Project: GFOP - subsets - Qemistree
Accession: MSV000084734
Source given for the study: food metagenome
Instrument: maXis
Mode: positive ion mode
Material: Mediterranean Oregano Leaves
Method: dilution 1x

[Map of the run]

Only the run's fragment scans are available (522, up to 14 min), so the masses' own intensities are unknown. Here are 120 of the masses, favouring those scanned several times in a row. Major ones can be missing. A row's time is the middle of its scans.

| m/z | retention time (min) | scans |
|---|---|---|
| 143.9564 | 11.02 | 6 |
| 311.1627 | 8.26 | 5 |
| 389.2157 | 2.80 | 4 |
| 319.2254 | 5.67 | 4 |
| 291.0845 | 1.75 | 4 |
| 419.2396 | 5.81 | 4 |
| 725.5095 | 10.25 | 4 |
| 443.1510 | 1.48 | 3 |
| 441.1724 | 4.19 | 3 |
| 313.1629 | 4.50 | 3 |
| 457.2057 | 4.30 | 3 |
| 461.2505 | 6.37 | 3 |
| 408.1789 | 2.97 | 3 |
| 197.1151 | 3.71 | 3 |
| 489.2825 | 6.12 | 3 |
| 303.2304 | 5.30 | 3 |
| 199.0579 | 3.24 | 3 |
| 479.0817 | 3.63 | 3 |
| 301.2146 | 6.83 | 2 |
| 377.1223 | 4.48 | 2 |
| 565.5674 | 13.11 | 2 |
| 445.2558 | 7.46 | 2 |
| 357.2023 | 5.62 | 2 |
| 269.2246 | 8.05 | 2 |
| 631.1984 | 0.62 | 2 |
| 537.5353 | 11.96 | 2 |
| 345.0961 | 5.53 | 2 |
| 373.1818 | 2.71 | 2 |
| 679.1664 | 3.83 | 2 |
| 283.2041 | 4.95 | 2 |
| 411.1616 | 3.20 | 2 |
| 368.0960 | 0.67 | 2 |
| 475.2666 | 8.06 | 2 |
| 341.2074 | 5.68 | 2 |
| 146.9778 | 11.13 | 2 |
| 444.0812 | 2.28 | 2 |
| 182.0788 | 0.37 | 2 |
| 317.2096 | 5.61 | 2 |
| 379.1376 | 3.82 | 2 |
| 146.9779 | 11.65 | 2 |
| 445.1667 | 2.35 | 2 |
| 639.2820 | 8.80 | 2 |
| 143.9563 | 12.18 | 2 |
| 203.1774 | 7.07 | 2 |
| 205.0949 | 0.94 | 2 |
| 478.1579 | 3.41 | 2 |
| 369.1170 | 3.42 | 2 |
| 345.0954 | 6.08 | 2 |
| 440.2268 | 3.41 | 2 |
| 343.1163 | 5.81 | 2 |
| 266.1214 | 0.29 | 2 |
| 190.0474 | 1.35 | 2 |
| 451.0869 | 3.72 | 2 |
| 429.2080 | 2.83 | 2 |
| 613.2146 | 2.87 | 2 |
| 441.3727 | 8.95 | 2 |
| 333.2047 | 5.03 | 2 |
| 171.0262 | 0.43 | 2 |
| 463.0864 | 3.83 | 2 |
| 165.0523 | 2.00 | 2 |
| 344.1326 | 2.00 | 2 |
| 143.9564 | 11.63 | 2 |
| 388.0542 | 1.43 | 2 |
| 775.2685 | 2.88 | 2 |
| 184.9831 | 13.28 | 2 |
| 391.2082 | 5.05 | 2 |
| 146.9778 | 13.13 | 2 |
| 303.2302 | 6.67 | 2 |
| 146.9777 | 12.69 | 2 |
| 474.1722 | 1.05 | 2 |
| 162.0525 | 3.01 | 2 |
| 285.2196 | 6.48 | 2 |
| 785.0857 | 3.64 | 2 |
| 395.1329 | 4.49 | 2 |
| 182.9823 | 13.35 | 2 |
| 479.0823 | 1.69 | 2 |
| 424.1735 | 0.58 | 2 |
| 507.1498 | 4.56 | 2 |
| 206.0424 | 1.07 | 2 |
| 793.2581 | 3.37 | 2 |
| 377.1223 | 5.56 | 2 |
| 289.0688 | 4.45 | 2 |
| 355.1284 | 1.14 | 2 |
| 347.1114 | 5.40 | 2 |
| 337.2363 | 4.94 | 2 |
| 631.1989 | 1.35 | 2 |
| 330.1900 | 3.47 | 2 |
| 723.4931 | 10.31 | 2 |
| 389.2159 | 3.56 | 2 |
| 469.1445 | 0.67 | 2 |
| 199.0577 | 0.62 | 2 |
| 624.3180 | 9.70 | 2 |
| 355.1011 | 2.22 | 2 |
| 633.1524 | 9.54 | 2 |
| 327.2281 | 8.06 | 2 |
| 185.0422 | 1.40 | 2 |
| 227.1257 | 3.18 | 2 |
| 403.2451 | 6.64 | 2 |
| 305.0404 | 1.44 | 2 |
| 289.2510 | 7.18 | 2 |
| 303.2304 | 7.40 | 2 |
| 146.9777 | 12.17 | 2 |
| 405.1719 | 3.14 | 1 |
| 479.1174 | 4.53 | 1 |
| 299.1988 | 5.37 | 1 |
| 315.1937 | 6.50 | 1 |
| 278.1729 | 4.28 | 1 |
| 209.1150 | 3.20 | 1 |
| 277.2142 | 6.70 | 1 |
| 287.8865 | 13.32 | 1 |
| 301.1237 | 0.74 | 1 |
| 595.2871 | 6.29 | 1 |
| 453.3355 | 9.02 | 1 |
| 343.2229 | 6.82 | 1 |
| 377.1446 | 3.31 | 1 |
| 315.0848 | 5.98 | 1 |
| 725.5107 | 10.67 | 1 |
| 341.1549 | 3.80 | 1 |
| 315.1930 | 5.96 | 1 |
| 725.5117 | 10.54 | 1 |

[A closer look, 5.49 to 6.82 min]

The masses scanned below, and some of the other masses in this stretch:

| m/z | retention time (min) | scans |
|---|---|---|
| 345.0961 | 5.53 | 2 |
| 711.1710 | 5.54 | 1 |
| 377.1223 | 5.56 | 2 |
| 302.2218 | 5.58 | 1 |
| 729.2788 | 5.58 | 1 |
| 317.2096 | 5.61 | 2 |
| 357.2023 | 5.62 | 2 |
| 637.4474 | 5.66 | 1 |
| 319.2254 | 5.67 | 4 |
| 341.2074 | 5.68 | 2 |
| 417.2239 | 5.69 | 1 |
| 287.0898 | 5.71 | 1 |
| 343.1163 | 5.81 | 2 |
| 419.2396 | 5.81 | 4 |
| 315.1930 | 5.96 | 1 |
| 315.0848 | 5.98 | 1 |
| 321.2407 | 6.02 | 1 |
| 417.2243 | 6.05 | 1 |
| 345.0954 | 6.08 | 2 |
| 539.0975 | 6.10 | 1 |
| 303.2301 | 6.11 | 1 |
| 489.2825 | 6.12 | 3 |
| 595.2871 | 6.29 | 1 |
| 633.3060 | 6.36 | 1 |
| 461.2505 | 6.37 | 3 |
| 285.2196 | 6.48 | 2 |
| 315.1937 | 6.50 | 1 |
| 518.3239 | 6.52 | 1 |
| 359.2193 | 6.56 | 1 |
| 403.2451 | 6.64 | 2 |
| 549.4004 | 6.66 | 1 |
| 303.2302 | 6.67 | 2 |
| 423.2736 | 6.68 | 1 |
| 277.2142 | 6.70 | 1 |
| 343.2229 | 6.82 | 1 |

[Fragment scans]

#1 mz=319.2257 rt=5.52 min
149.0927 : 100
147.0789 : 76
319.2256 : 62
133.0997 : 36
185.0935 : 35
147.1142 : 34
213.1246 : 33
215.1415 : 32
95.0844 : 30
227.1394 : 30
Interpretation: Composition C20H31O3+; not identified further. Estimated probability 1.00.
Fragment ions: m/z 95.0844 C7H11+; m/z 133.0997 C10H13+; m/z 147.0789 C10H11O+; m/z 147.1142 C11H15+; m/z 149.0927 C10H13O+; m/z 215.1415 C15H19O+; m/z 319.2256 C20H31O3+ precursor

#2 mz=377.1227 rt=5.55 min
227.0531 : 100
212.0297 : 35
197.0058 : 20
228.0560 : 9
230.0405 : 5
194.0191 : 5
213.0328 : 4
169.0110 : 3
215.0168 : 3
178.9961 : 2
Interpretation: Ion C19H21O8+, likely [M+H]+ of C19H20O8; structure open. Estimated probability 0.99. Likely class: Flavonoids.
Fragment ions: m/z 197.0058 C8H5O6+; m/z 227.0531 C10H11O6+
Structure candidates for C19H20O8 [M+H]+, most likely first: COc1cc(C2CC(=O)c3c(O)c(OC)c(OC)c(OC)c3O2)ccc1O (in silico): 13%; COc1cccc(O)c1C1CC(=O)c2c(O)c(OC)c(OC)c(OC)c2O1: 9%; COc1ccc(C2CC(=O)c3c(O)c(OC)c(OC)c(OC)c3O2)cc1O: 5%; COc1ccc(O)c(C2CC(=O)c3c(O)c(OC)c(OC)c(OC)c3O2)c1: 5%; COc1ccc(O)cc1C1CC(=O)c2c(O)c(OC)c(OC)c(OC)c2O1: 3%; not listed: 65%

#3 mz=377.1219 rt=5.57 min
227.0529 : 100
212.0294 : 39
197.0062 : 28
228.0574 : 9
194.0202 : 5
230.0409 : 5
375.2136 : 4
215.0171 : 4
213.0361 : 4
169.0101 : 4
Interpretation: Ion C19H21O8+, likely [M+H]+ of C19H20O8; structure open. Estimated probability 0.98.
Fragment ions: m/z 197.0062 C8H5O6+; m/z 213.0361 C9H9O6+; m/z 215.0171 C8H7O7+; m/z 227.0529 C10H11O6+
Structure candidates for C19H20O8 [M+H]+, most likely first: COc1cc(C2CC(=O)c3c(O)c(OC)c(OC)c(OC)c3O2)ccc1O (in silico): 13%; COc1cccc(O)c1C1CC(=O)c2c(O)c(OC)c(OC)c(OC)c2O1: 9%; COc1ccc(C2CC(=O)c3c(O)c(OC)c(OC)c(OC)c3O2)cc1O: 5%; COc1ccc(O)c(C2CC(=O)c3c(O)c(OC)c(OC)c(OC)c3O2)c1: 5%; COc1ccc(O)cc1C1CC(=O)c2c(O)c(OC)c(OC)c(OC)c2O1: 3%; not listed: 65%

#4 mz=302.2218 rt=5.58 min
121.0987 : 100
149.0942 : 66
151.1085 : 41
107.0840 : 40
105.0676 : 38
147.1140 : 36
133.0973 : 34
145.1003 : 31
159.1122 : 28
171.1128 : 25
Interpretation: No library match. Tentative formulas, best first: C18H28N3O+ 0.27. Fragments with one fitting formula: 145.1003 C11H13+.

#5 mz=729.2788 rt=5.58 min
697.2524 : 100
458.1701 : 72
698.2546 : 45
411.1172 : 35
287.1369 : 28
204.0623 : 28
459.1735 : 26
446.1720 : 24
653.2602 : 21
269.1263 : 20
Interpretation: Level 3: C38H40N4O11 | [M+H]+ | Sao-PxB or isomer | C=CC1=C(C)C(=Cc2[nH]c(C3c4[nH]c(Cc5[nH]c(C=O)c(C)c5CCOC(=O)CC(=O)O)c(C)c4C(=O)C3C(=O)OC)c(CCC(=O)O)c2C)NC1=O.
Fragment ions: m/z 204.0623 C11H10NO3+; m/z 269.1263 C16H17N2O2+

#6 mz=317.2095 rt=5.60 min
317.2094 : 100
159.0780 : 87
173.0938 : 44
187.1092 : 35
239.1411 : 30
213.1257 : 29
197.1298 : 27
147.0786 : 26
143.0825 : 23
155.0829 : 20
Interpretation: Ion C20H29O3+, likely [M+H]+ of C20H28O3; structure open. Estimated probability 0.85.
Fragment ions: m/z 143.0825 C11H11+; m/z 147.0786 C10H11O+; m/z 155.0829 C12H11+; m/z 159.0780 C11H11O+; m/z 173.0938 C12H13O+; m/z 187.1092 C13H15O+; m/z 197.1298 C15H17+; m/z 213.1257 C15H17O+; m/z 239.1411 C17H19O+; m/z 317.2094 C20H29O3+ precursor
Structure candidates for C20H28O3 [M+H]+, most likely first: CC(C)c1ccc2c(c1)C(=O)CC1C2(C)CCC(O)C1(C)CO: 10%; CC(C)c1ccc2c(c1)C(O)CC1C(C)(CO)CC(=O)CC21C: 8%; Dalterpenoid A, CC(C)c1ccc2c(c1)C(=O)CC1C2(C)CC(O)C(O)C1(C)C: 7%; not listed: 75%

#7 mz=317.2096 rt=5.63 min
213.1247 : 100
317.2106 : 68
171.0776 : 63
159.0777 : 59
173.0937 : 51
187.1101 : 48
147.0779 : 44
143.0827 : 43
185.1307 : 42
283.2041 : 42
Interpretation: Composition C20H29O3+; not identified further. Estimated probability 0.99.
Fragment ions: m/z 143.0827 C11H11+; m/z 147.0779 C10H11O+; m/z 159.0777 C11H11O+; m/z 171.0776 C12H11O+; m/z 173.0937 C12H13O+; m/z 185.1307 C14H17+; m/z 187.1101 C13H15O+; m/z 213.1247 C15H17O+; m/z 317.2106 C20H29O3+ precursor

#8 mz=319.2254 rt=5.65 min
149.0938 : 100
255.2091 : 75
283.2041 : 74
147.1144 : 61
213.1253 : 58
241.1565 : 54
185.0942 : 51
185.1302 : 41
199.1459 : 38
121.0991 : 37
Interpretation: Composition C20H31O3+; not identified further. Estimated probability 1.00.
Fragment ions: m/z 121.0991 C9H13+; m/z 147.1144 C11H15+; m/z 149.0938 C10H13O+; m/z 185.1302 C14H17+; m/z 199.1459 C15H19+; m/z 241.1565 C17H21O+; m/z 255.2091 C19H27+ loss of CH2O2 + H2O; m/z 283.2041 C20H27O+ loss of 2 H2O

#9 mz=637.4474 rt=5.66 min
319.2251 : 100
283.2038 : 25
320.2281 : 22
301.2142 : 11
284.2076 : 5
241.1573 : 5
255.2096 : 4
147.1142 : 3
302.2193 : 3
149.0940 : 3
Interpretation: Ion formula probably C40H61O6+. Estimated probability 0.87.
Fragment ions: m/z 241.1573 C17H21O+; m/z 283.2038 C20H27O+; m/z 301.2142 C20H29O2+; m/z 319.2251 C20H31O3+

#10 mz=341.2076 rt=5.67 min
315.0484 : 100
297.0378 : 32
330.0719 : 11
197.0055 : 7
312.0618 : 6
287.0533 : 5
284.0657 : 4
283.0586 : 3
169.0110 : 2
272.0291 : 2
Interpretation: Composition C20H30NaO3+; not identified further. Another ion of the same compound would help confirm this. Some main peaks are unassigned, so the spectrum may be mixed.

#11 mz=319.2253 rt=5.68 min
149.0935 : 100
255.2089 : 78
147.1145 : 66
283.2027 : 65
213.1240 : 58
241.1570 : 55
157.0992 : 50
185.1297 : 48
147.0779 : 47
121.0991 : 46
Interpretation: Composition C20H31O3+; not identified further. Estimated probability 1.00.
Fragment ions: m/z 121.0991 C9H13+; m/z 147.0779 C10H11O+; m/z 147.1145 C11H15+; m/z 149.0935 C10H13O+; m/z 157.0992 C12H13+; m/z 185.1297 C14H17+; m/z 241.1570 C17H21O+; m/z 255.2089 C19H27+ loss of CH2O2 + H2O; m/z 283.2027 C20H27O+ loss of 2 H2O

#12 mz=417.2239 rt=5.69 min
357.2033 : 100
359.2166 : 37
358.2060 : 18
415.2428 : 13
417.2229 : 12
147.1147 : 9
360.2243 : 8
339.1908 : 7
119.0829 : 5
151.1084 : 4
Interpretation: Ion C22H34NaO6+, likely [M+Na]+ of C22H34O6; structure open. Estimated probability 0.80. Likely class: Prenol lipids.
Fragment ions: m/z 147.1147 C11H15+; m/z 417.2229 C22H34NaO6+ precursor

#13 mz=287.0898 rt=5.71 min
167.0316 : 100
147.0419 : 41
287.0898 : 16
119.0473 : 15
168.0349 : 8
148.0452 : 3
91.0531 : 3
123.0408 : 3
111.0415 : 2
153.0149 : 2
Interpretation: Ion formula probably C14H16NaO5+. This scan alone may not settle the call. Estimated probability 0.70.
Fragment ions: m/z 119.0473 C8H7O+; m/z 147.0419 C9H7O2+; m/z 167.0316 C8H7O4+

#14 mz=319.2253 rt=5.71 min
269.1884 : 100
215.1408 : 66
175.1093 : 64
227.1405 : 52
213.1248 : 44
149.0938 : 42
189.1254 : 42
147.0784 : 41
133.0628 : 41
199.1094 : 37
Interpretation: Ion C20H31O3+, likely [M+H]+ of C20H30O3; structure open. Estimated probability 0.91.
Fragment ions: m/z 133.0628 C9H9O+; m/z 147.0784 C10H11O+; m/z 149.0938 C10H13O+; m/z 175.1093 C12H15O+; m/z 189.1254 C13H17O+; m/z 215.1408 C15H19O+; m/z 269.1884 C19H25O+
Structure candidates for C20H30O3 [M+H]+, most likely first: CC(C)c1ccc2c(c1O)CCC1C(CO)C(CO)CCC21C: 4%; CC(C)c1cc2c(cc1O)CC(O)C1C(C)(CO)CCCC21C: 3%; CC(C)c1cc2c(cc1O)C1(C)CC(O)C(O)C(C)(C)C1CC2: 3%; not listed: 90%

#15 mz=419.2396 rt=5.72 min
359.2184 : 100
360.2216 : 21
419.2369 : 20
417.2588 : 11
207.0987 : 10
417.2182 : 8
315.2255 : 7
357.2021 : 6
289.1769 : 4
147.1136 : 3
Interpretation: Ion C22H36NaO6+, likely [M+Na]+ of C22H36O6; structure open. Estimated probability 0.93. Likely class: Prenol lipids.

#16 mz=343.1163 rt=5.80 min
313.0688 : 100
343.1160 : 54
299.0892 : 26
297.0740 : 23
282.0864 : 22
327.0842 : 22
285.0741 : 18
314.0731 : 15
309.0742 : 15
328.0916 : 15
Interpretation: Neutral formula C19H18O6 ([M+H]+); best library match Scutellarein tetramethyl ether, SMILES COc1cc2oc(-c3ccc(OC)cc3)cc(=O)c2c(OC)c1OC. Class: Flavonoids.
Fragment ions: m/z 285.0741 C16H13O5+ loss of C3H6O; m/z 297.0740 C17H13O5+ loss of C2H6O; m/z 299.0892 C17H15O5+ loss of C2H4O; m/z 309.0742 C18H13O5+; m/z 313.0688 C17H13O6+ loss of C2H6; m/z 327.0842 C18H15O6+ loss of CH4; m/z 343.1160 C19H19O6+ precursor

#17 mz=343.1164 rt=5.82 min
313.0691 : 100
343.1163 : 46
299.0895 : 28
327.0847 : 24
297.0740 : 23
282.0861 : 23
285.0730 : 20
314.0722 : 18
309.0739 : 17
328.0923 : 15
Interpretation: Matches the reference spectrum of Scutellarein tetramethyl ether. Formula C19H18O6, ion [M+H]+, structure COc1ccc(-c2cc(=O)c3c(OC)c(OC)c(OC)cc3o2)cc1. (Phenylpropanoids and polyketides > Flavonoids).
Fragment ions: m/z 285.0730 C16H13O5+ loss of C3H6O; m/z 297.0740 C17H13O5+ loss of C2H6O; m/z 299.0895 C17H15O5+ loss of C2H4O; m/z 309.0739 C18H13O5+; m/z 313.0691 C17H13O6+ loss of C2H6; m/z 327.0847 C18H15O6+ loss of CH4; m/z 343.1163 C19H19O6+ precursor

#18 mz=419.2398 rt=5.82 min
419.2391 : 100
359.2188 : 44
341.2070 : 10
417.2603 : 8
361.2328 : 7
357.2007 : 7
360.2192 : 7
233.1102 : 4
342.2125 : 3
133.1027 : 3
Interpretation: Ion C22H36NaO6+, likely [M+Na]+ of C22H36O6; structure open. Estimated probability 0.91. Likely class: Prenol lipids. This scan alone may not settle the call.
Fragment ions: m/z 233.1102 C12H18NaO3+; m/z 419.2391 C22H36NaO6+ precursor

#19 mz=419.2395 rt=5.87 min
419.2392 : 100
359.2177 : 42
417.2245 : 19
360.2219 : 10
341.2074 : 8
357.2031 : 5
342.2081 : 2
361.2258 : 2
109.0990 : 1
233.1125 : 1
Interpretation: Ion C22H36NaO6+, likely [M+Na]+ of C22H36O6; structure open. Estimated probability 0.92.

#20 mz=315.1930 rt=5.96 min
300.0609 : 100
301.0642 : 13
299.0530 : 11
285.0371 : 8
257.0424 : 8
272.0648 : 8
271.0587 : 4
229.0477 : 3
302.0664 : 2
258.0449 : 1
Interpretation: Ion formula probably C20H27O3+. This scan alone may not settle the call. Some main peaks are unassigned, so the spectrum may be mixed.

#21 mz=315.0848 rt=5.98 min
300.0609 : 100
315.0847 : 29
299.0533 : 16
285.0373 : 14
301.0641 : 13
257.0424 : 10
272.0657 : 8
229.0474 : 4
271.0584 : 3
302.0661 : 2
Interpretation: Likely Jaranol, COc1cc(O)c2c(=O)c(OC)c(-c3ccc(O)cc3)oc2c1 or a close isomer (C17H14O6, [M+H]+). Estimated probability 0.83. Likely class: Flavonoids.
Fragment ions: m/z 229.0474 C13H9O4+ loss of C4H6O2; m/z 257.0424 C14H9O5+ loss of C3H6O; m/z 285.0373 C15H9O6+ loss of C2H6; m/z 299.0533 C16H11O6+ loss of CH4; m/z 315.0847 C17H15O6+ precursor
Structure candidates for C17H14O6 [M+H]+, most likely first: Jaranol, COc1cc(O)c2c(=O)c(OC)c(-c3ccc(O)cc3)oc2c1: 19%; 7,4'-Dihydroxy-3,6-dimethoxyflavone, COc1cc2c(=O)c(OC)c(-c3ccc(O)cc3)oc2cc1O: 4%; Ermanin, COc1ccc(-c2oc3cc(O)cc(O)c3c(=O)c2OC)cc1: 4%; COc1cc2oc(-c3ccc(O)cc3)c(OC)c(=O)c2cc1O (in silico): 4%; not listed: 69%

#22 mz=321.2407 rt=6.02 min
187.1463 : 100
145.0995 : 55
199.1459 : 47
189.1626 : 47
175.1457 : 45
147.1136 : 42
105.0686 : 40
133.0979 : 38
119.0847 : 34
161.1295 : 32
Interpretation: Composition C20H33O3+; not identified further. Estimated probability 1.00.
Fragment ions: m/z 105.0686 C8H9+; m/z 119.0847 C9H11+; m/z 133.0979 C10H13+; m/z 145.0995 C11H13+; m/z 147.1136 C11H15+; m/z 161.1295 C12H17+; m/z 175.1457 C13H19+; m/z 187.1463 C14H19+; m/z 189.1626 C14H21+

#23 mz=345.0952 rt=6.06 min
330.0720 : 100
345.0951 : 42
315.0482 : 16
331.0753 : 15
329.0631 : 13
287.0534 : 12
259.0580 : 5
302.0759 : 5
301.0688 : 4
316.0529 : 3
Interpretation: Tentatively Pachypodol, COc1cc(O)c2c(=O)c(OC)c(-c3ccc(O)c(OC)c3)oc2c1 (C18H16O7, [M+H]+). Estimated probability 0.50. Likely class: Flavonoids.
Fragment ions: m/z 259.0580 C14H11O5+ loss of C4H6O2; m/z 287.0534 C15H11O6+ loss of C3H6O; m/z 315.0482 C16H11O7+ loss of C2H6; m/z 329.0631 C17H13O7+ loss of CH4; m/z 345.0951 C18H17O7+ precursor
Structure candidates for C18H16O7 [M+H]+, most likely first: Pachypodol, COc1cc(O)c2c(=O)c(OC)c(-c3ccc(O)c(OC)c3)oc2c1: 50%; Ayanin, COc1cc(O)c2c(=O)c(OC)c(-c3ccc(OC)c(O)c3)oc2c1: 11%; not listed: 39%

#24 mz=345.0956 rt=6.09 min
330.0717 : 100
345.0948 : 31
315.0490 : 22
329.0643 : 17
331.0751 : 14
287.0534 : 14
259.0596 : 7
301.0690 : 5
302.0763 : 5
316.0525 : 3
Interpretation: Tentatively Pachypodol, COc1cc(O)c2c(=O)c(OC)c(-c3ccc(O)c(OC)c3)oc2c1 (C18H16O7, [M+H]+). Estimated probability 0.50. Likely class: Flavonoids.
Fragment ions: m/z 259.0596 C14H11O5+ loss of C4H6O2; m/z 287.0534 C15H11O6+ loss of C3H6O; m/z 301.0690 C16H13O6+ loss of C2H4O; m/z 315.0490 C16H11O7+ loss of C2H6; m/z 329.0643 C17H13O7+ loss of CH4; m/z 345.0948 C18H17O7+ precursor
Structure candidates for C18H16O7 [M+H]+, most likely first: Pachypodol, COc1cc(O)c2c(=O)c(OC)c(-c3ccc(O)c(OC)c3)oc2c1: 50%; Ayanin, COc1cc(O)c2c(=O)c(OC)c(-c3ccc(OC)c(O)c3)oc2c1: 11%; not listed: 39%

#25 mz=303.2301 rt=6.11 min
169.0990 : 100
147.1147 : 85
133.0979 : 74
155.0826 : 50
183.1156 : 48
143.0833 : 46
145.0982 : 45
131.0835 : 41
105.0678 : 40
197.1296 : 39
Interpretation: Composition C20H31O2+; not identified further. Estimated probability 0.99.
Fragment ions: m/z 105.0678 C8H9+; m/z 131.0835 C10H11+; m/z 143.0833 C11H11+; m/z 145.0982 C11H13+; m/z 147.1147 C11H15+; m/z 155.0826 C12H11+

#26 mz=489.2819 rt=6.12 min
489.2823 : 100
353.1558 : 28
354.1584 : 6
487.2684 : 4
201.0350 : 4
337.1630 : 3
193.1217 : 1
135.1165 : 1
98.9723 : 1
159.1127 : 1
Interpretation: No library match. Formula: undetermined.

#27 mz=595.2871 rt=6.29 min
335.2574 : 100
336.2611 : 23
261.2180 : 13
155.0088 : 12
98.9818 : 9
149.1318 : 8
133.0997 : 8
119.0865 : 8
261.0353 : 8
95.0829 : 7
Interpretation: Likely the lipid LPI 18:3 (C27H47O12P, [M+H]+). Estimated probability 0.76.
Fragment ions: m/z 95.0829 C7H11+; m/z 98.9818 H4O4P+; m/z 133.0997 C10H13+; m/z 149.1318 C11H17+; m/z 155.0088 C3H8O5P+; m/z 261.2180 C18H29O+; m/z 335.2574 C21H35O3+

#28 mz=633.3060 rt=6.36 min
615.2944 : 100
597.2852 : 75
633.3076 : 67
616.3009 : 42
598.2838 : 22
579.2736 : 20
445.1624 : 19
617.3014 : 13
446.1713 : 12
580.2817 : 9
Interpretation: Ion formula probably C38H41N4O5+. Estimated probability 0.54.
Fragment ions: m/z 445.1624 C28H21N4O2+; m/z 446.1713 C30H24NO3+; m/z 579.2736 C38H35N4O2+ loss of 3 H2O; m/z 597.2852 C38H37N4O3+ loss of 2 H2O; m/z 615.2944 C38H39N4O4+ loss of H2O; m/z 633.3076 C38H41N4O5+ precursor

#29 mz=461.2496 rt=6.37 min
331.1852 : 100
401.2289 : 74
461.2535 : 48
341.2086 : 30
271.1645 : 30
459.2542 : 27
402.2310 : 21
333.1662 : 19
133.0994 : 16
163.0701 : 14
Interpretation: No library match. Formula: undetermined. Mass differences fit C2H4O2 to 401.2289.

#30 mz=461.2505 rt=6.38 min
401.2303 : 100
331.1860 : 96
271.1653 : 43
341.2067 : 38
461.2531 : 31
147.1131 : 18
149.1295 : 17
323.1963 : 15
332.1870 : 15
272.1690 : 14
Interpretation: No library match. Formula: undetermined.

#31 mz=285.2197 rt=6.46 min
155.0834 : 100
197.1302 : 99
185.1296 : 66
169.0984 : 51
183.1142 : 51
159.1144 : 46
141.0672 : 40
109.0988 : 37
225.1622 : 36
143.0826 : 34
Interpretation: Composition C20H29O+; not identified further. Estimated probability 1.00. Likely class: Prenol lipids.
Fragment ions: m/z 109.0988 C8H13+; m/z 141.0672 C11H9+; m/z 143.0826 C11H11+; m/z 155.0834 C12H11+; m/z 159.1144 C12H15+; m/z 169.0984 C13H13+; m/z 183.1142 C14H15+; m/z 185.1296 C14H17+; m/z 197.1302 C15H17+ loss of C5H12O; m/z 225.1622 C17H21+ loss of C3H8O

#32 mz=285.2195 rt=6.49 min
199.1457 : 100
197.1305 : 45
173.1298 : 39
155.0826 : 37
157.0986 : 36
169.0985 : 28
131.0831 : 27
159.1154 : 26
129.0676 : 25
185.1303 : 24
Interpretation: Composition C20H29O+; not identified further. Estimated probability 1.00. Likely class: Prenol lipids.
Fragment ions: m/z 129.0676 C10H9+; m/z 131.0831 C10H11+; m/z 155.0826 C12H11+; m/z 157.0986 C12H13+; m/z 159.1154 C12H15+; m/z 169.0985 C13H13+; m/z 173.1298 C13H17+; m/z 185.1303 C14H17+; m/z 197.1305 C15H17+ loss of C5H12O; m/z 199.1457 C15H19+ loss of C5H10O

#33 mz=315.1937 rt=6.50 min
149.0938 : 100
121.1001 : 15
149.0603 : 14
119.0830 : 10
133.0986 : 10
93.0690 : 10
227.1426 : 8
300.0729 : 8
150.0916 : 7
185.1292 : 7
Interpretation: Ion formula probably C20H27O3+. Estimated probability 0.76.
Fragment ions: m/z 93.0690 C7H9+; m/z 119.0830 C9H11+; m/z 121.1001 C9H13+; m/z 133.0986 C10H13+; m/z 149.0938 C10H13O+; m/z 185.1292 C14H17+; m/z 227.1426 C16H19O+ loss of C4H8O2
Structure candidates for C20H26O3 [M+H]+, most likely first: Riolozatrione, CC1CC2=C(C1)C(C1(C)C(=O)CC3C(C1=O)C3(C)C)C(C)C2=O: 13%; not listed: 87%

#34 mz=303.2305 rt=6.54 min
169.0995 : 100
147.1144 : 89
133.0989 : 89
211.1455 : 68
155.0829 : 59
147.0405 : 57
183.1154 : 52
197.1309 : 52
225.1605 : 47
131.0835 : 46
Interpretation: Composition C20H31O2+; not identified further. Estimated probability 0.99.
Fragment ions: m/z 131.0835 C10H11+; m/z 133.0989 C10H13+; m/z 147.1144 C11H15+; m/z 155.0829 C12H11+; m/z 225.1605 C17H21+

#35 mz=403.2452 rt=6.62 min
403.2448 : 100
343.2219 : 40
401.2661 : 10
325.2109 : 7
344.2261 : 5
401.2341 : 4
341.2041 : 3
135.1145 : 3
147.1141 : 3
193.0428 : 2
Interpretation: Ion formula probably C22H36NaO5+. Estimated probability 0.80.
Structure candidates for C22H36O5 [M+Na]+, most likely first: CC(=O)OC1CC(C)(O)C(CCC(C)=CC(=O)O)C2(C)CCCC(C)(C)C12: 9%; Pacificin H(rel), C=C(C)C(CCC1(C)CCC(C)=CC(OC(C)=O)CC(C)(O)C2CC21)OO: 4%; not listed: 87%

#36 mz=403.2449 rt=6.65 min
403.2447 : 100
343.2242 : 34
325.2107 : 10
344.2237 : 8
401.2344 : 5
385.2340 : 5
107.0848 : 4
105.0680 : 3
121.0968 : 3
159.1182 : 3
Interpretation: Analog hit: Grayanotoxin I | CC(=O)OC1C2CCC3C(C)(O)C4CC(O)C(C)(C)C4(O)C(O)CC13CC2(C)O | [M+Na]+ | delta -31.9898 | -O2. Formula C22H36O5, [M+Na]+. The scaffold is a hypothesis.
Fragment ions: m/z 107.0848 C8H11+; m/z 385.2340 C22H34NaO4+ loss of H2O; m/z 403.2447 C22H36NaO5+ precursor

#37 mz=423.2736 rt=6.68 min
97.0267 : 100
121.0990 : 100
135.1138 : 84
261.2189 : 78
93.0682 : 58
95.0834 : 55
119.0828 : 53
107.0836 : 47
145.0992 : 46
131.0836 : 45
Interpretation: Composition C24H39O6+; not identified further. Estimated probability 1.00.
Fragment ions: m/z 93.0682 C7H9+; m/z 95.0834 C7H11+; m/z 97.0267 C5H5O2+; m/z 107.0836 C8H11+; m/z 119.0828 C9H11+; m/z 121.0990 C9H13+; m/z 131.0836 C10H11+; m/z 135.1138 C10H15+; m/z 145.0992 C11H13+; m/z 261.2189 C18H29O+

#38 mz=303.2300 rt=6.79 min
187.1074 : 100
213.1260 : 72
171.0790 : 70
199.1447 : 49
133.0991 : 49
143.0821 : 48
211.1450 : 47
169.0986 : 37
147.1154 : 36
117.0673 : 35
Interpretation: Composition C20H31O2+; not identified further. Estimated probability 0.99.
Fragment ions: m/z 117.0673 C9H9+; m/z 133.0991 C10H13+; m/z 147.1154 C11H15+; m/z 199.1447 C15H19+

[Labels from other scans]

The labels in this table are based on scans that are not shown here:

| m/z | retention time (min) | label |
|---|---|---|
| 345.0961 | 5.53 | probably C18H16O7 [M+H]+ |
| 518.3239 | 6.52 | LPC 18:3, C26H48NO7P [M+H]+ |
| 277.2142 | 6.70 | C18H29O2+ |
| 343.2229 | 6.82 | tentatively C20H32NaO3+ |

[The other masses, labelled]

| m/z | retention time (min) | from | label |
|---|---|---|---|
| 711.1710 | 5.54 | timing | probably [2M+Na]+ of the molecule that gives 345.0961 (C18H16O7) |
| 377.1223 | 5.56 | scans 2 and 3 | probably C19H20O8 [M+H]+ |
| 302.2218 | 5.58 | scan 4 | unknown |
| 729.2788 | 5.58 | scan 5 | tentatively Sao-PxB or an isomer, C38H40N4O11 [M+H]+ |
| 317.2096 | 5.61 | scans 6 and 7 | probably C20H28O3 [M+H]+ |
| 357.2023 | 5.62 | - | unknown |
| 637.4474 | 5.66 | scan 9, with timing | probably [2M+H]+ of the molecule that gives 319.2254 (C20H30O3) |
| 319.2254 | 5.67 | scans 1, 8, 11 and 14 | probably C20H30O3 [M+H]+ |
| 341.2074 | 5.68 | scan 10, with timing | probably [M+Na]+ of the molecule that gives 319.2254 (C20H30O3) |
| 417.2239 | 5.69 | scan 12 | probably C22H34O6 [M+Na]+ |
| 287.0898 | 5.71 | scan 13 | tentatively C14H16NaO5+ |
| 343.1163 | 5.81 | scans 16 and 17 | putatively Scutellarein tetramethyl ether, C19H18O6 [M+H]+ |
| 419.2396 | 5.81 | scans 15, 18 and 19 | probably C22H36O6 [M+Na]+ |
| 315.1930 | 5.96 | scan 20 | tentatively C20H27O3+ (the spectrum may be mixed) |
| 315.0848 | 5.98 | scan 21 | likely Jaranol or an isomer, C17H14O6 [M+H]+ |
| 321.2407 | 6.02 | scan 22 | C20H33O3+ |
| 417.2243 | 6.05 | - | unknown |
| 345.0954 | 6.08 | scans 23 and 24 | tentatively Pachypodol, C18H16O7 [M+H]+ |
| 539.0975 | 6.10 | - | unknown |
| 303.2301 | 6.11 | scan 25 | C20H31O2+ |
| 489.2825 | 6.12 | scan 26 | unknown |
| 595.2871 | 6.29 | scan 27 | likely LPI 18:3, C27H47O12P [M+H]+ |
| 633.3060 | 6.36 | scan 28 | tentatively C38H41N4O5+ |
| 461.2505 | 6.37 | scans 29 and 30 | unknown |
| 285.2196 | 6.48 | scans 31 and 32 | C20H29O+ |
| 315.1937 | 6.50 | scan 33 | tentatively C20H27O3+ |
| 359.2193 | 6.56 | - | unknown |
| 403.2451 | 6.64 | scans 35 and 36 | probably C22H36O5 [M+Na]+ |
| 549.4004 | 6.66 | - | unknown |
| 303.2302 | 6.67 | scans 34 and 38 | C20H31O2+ |
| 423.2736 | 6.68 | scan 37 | C24H39O6+ |

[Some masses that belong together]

- At 5.53 min, 2 masses probably come from one molecule, C18H16O7: 345.0961 [M+H]+ and 711.1710 [2M+Na]+.
- At 5.67 min, 3 masses probably come from one molecule, C20H30O3: 319.2254 [M+H]+, 341.2074 [M+Na]+ and 637.4474 [2M+H]+.